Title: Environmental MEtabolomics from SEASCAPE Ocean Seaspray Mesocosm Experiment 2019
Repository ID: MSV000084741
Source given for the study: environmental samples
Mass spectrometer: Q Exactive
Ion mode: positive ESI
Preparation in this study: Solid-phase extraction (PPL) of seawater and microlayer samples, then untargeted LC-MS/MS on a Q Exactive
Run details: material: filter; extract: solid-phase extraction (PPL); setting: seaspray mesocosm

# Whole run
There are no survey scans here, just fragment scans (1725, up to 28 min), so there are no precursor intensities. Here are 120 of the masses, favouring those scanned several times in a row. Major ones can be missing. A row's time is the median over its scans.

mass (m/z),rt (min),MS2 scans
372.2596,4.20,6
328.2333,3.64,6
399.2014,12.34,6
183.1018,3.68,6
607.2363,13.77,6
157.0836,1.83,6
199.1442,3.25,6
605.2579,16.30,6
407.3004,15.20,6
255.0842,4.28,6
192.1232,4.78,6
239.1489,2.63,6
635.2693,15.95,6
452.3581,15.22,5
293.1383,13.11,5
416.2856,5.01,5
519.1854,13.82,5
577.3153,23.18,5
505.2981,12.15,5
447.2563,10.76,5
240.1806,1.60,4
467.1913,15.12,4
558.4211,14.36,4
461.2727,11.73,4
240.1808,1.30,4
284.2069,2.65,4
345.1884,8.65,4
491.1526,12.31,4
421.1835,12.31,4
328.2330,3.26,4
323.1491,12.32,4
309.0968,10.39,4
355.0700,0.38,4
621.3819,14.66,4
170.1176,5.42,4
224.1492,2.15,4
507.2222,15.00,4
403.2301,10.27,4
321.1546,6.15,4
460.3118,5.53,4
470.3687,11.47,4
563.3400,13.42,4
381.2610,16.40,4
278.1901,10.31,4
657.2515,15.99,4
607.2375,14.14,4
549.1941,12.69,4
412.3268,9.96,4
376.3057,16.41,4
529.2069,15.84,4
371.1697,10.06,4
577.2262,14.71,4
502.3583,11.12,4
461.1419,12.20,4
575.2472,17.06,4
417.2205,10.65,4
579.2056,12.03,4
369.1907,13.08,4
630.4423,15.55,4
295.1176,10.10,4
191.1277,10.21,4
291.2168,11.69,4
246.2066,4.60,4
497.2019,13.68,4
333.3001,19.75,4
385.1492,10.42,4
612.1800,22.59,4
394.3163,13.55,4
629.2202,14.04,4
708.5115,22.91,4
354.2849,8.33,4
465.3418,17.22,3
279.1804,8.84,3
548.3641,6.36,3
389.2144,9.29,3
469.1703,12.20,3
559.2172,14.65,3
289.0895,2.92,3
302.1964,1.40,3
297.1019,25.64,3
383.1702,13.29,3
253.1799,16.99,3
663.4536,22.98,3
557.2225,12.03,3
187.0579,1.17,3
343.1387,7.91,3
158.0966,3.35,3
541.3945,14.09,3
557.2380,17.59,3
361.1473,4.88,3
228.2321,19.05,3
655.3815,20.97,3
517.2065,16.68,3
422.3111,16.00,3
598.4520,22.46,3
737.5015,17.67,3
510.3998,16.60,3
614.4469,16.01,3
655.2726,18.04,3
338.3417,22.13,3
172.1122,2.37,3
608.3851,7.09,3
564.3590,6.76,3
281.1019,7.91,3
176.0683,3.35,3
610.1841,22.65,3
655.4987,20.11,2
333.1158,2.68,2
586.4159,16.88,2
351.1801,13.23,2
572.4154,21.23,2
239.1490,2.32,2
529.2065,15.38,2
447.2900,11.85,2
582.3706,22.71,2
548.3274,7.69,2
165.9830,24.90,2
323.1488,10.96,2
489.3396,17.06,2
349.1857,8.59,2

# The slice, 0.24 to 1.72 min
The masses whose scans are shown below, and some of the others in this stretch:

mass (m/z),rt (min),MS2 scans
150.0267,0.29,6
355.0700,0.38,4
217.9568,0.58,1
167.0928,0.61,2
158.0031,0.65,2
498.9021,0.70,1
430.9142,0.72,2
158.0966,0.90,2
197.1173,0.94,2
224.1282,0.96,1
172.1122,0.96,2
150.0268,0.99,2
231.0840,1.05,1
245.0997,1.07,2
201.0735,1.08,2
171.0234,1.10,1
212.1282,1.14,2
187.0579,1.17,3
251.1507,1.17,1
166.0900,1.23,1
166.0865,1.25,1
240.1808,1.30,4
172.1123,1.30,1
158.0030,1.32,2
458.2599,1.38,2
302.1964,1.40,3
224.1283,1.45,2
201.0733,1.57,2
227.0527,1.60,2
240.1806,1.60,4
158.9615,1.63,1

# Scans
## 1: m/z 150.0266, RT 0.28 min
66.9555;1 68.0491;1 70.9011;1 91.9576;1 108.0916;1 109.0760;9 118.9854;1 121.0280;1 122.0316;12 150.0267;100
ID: Precursor loses CO to 122.0316.

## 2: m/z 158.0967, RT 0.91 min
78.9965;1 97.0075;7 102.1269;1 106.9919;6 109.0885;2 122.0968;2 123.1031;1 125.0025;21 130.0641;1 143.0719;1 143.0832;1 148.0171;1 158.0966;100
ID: Best ion formula, uncertain: C11H12N+. This spectrum alone may not be enough to confirm it.

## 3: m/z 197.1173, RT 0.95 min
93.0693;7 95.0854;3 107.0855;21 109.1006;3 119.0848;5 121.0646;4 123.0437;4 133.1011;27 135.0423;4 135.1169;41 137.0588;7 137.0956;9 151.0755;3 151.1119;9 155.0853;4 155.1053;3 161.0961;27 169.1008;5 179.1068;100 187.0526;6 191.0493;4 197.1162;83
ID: C11H16O3, seen as [M+H]+. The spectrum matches Loliolide, CC1(C)CC(O)CC2(C)OC(=O)C=C12 (MSI level 2). No standard was run, so an isomer is possible.
Peak assignments:
- 93.0693 C7H9+
- 95.0854 C7H11+
- 107.0855 C8H11+ (C3H6O3 lost)
- 109.1006 C8H13+ (C3H4O3 lost)
- 119.0848 C9H11+ (C2H6O3 lost)
- 121.0646 C8H9O+ (C3H8O2 lost)
- 123.0437 C7H7O2+ (C4H10O lost)
- 133.1011 C10H13+ (CH2O2 + H2O lost)
- 135.1169 C10H15+ (CH2O3 lost)
- 137.0588 C8H9O2+ (C3H8O lost)
- 137.0956 C9H13O+ (C2H4O2 lost)
- 151.0755 C9H11O2+ (C2H6O lost)
- 151.1119 C10H15O+ (CH2O2 lost)
- 161.0961 C11H13O+ (2 H2O lost)
- 179.1068 C11H15O2+ (H2O lost)
- 197.1162 C11H17O3+ precursor

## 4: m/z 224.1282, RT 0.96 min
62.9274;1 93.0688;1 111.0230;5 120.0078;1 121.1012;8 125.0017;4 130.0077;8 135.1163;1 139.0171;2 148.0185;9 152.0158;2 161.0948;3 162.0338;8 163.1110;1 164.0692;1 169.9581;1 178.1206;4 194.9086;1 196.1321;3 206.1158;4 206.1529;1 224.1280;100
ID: Best ion formula, uncertain: C12H18NO3+. This ion alone may not settle the call.

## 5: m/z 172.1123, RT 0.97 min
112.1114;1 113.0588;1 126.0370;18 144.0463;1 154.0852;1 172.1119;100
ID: Best ion formula, uncertain: C12H14N+. This scan alone may not settle the call.

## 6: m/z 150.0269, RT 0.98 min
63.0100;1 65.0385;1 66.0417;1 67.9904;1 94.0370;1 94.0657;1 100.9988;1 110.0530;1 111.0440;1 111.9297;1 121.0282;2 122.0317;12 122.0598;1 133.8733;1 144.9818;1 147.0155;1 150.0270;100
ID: Precursor loses CO to 122.0317. Fragments with one fitting formula: 111.0440 C6H7O2+.

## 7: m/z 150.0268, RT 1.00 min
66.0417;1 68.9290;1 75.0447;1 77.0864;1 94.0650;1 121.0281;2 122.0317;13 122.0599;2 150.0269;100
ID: Precursor loses CO to 122.0317.

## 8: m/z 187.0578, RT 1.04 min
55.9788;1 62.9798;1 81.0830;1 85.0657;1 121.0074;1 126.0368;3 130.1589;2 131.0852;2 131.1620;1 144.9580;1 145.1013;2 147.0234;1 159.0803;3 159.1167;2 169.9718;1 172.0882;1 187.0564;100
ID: Likely inorganic or metal-containing ion. This scan alone may not settle the call.

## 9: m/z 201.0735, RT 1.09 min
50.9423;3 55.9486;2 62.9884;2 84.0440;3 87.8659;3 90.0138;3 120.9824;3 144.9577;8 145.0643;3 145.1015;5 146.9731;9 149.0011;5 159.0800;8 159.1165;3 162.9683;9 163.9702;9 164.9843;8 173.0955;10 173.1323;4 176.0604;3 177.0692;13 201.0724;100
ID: Fragments with one fitting formula: 84.0440 C4H6NO+. Often a marker: 84.0440 (glutamate or glutamine fragment); isomers are possible.

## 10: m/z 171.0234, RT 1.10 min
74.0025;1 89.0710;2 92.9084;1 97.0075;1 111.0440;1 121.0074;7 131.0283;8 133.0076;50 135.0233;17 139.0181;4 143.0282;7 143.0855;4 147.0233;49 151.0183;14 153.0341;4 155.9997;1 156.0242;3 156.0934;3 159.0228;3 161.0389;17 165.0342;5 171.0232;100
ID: Precursor loses HF to 151.0183, CO to 143.0282.

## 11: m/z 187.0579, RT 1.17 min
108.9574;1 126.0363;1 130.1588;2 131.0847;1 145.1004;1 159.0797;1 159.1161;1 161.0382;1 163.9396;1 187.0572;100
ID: Likely inorganic or metal-containing ion. This scan alone may not settle the call.

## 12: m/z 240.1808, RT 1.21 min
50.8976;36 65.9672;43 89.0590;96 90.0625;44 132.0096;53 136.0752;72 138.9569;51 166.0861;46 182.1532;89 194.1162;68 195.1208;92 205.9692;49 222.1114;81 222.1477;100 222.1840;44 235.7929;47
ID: Best ion formula, uncertain: C10H26NO5+. This scan alone may not settle the call.

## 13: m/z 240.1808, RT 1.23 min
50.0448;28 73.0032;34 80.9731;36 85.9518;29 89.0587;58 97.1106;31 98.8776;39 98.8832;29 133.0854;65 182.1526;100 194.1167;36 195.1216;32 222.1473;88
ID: Best ion formula, uncertain: C10H26NO5+. This scan alone may not settle the call.

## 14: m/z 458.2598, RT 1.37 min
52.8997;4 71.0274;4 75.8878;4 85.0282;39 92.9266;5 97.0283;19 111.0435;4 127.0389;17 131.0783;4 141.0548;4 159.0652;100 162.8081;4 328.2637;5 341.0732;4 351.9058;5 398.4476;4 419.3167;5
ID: Candidate ion formulas, none certain: C19H40NO11+ 0.66. Top candidate: [M+NH4]+ of C19H36O11. If C19H40NO11+: assigned ions: 159.0652 C7H11O4+, 141.0548 C7H9O3+, 127.0389 C6H7O3+, 111.0435 C6H7O2+, 97.0283 C5H5O2+, 85.0282 C4H5O2+.

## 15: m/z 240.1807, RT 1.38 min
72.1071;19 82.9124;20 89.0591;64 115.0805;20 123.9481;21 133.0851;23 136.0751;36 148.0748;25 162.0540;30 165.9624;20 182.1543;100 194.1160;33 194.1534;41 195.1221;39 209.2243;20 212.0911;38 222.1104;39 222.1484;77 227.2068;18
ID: Best ion formula, uncertain: C10H26NO5+. This scan alone may not settle the call.

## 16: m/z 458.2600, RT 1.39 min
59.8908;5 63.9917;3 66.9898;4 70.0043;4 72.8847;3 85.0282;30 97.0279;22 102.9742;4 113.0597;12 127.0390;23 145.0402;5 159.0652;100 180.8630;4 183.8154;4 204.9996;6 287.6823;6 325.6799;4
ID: Fragments with one fitting formula: 159.0652 C7H11O4+, 127.0390 C6H7O3+, 113.0597 C6H9O2+, 85.0282 C4H5O2+. Candidate ion formulas, none certain: C19H40NO11+ 0.29.

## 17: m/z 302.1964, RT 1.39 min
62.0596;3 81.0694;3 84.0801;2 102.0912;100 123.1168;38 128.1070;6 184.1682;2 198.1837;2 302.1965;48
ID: Tentatively CC1(C)CC(OC(=O)CCC(=O)O)CC(C)(C)N1CCO (C15H27NO5, [M+H]+).
Peak assignments:
- 102.0912 C5H12NO+
- 123.1168 C9H15+
- 128.1070 C7H14NO+
- 302.1965 C15H28NO5+ precursor
Ranked candidates for C15H27NO5 [M+H]+:
- CC1(C)CC(OC(=O)CCC(=O)O)CC(C)(C)N1CCO (65%)
- CC1(C)CC(O)CC(C)(C)N1CCOC(=O)CCC(=O)O (5%)
- CCON1C(C)(C)CC(OC(=O)CCC(=O)O)CC1(C)C (4%)
- CC(O)N1C(C)(C)CC(OC(=O)CCC(=O)O)CC1(C)C (3%)
- something else (23%)

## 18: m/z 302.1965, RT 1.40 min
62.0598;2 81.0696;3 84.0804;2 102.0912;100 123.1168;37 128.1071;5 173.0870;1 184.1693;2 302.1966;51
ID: Tentatively CC1(C)CC(OC(=O)CCC(=O)O)CC(C)(C)N1CCO (C15H27NO5, [M+H]+).
Peak assignments:
- 102.0912 C5H12NO+
- 123.1168 C9H15+
- 128.1071 C7H14NO+
- 302.1966 C15H28NO5+ precursor
Ranked candidates for C15H27NO5 [M+H]+:
- CC1(C)CC(OC(=O)CCC(=O)O)CC(C)(C)N1CCO (66%)
- CC1(C)CC(O)CC(C)(C)N1CCOC(=O)CCC(=O)O (5%)
- CCON1C(C)(C)CC(OC(=O)CCC(=O)O)CC1(C)C (4%)
- CC(O)N1C(C)(C)CC(OC(=O)CCC(=O)O)CC1(C)C (3%)
- something else (22%)

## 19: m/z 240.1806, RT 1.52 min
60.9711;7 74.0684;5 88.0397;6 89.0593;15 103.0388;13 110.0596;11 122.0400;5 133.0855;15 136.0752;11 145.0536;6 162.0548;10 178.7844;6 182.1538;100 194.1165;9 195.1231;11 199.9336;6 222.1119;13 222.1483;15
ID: The ion is C10H26NO5+. This scan alone may not settle the call.

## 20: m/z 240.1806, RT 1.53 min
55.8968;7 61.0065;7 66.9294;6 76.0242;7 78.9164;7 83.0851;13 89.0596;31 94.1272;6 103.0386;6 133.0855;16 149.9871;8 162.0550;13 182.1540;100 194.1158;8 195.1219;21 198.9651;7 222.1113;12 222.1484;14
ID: Best ion formula, uncertain: C10H26NO5+.

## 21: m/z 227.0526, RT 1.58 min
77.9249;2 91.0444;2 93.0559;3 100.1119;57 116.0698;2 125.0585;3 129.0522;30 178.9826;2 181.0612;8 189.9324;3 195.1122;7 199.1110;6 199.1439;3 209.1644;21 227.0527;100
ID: Ion C8H12NaO6+, likely [M+Na]+ of C8H12O6; structure open.

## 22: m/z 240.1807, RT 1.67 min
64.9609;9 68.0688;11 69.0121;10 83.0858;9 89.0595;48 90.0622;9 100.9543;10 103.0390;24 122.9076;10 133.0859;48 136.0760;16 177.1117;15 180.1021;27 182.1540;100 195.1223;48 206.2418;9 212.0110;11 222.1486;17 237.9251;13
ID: Best ion formula, uncertain: C10H26NO5+.

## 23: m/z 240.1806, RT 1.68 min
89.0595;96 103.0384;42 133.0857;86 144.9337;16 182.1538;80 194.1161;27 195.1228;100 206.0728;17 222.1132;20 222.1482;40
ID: Best ion formula, uncertain: C10H26NO5+.

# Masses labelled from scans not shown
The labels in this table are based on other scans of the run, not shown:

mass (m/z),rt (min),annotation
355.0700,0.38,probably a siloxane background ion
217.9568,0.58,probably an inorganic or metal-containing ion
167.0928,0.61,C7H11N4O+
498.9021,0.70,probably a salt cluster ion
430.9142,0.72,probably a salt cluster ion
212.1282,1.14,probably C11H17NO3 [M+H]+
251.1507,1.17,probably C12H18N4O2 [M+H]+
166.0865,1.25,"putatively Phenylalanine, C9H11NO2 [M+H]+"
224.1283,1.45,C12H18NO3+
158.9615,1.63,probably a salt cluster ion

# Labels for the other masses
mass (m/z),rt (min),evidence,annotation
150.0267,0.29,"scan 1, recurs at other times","not assigned (perhaps background, or a peak's tail)"
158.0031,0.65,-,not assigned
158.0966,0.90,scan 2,tentatively C11H12N+
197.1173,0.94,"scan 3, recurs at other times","putatively Loliolide, C11H16O3 [M+H]+ (perhaps background, or a peak's tail)"
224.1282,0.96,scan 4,tentatively C12H18NO3+
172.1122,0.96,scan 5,tentatively C12H14N+
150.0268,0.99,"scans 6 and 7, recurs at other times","not assigned (perhaps background, or a peak's tail)"
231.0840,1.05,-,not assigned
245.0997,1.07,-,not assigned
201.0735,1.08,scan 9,not assigned
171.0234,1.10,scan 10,not assigned
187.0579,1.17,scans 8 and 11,probably an inorganic or metal-containing ion
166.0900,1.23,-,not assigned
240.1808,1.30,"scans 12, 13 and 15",tentatively C10H26NO5+
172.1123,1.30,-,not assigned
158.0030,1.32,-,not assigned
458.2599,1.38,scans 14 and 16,not assigned
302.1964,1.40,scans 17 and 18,"tentatively CC1(C)CC(OC(=O)CCC(=O)O)CC(C)(C)N1CCO, C15H27NO5 [M+H]+, usually a lab contaminant"
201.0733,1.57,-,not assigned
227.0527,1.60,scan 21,probably C8H12O6 [M+Na]+
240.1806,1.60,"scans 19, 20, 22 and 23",probably C10H26NO5+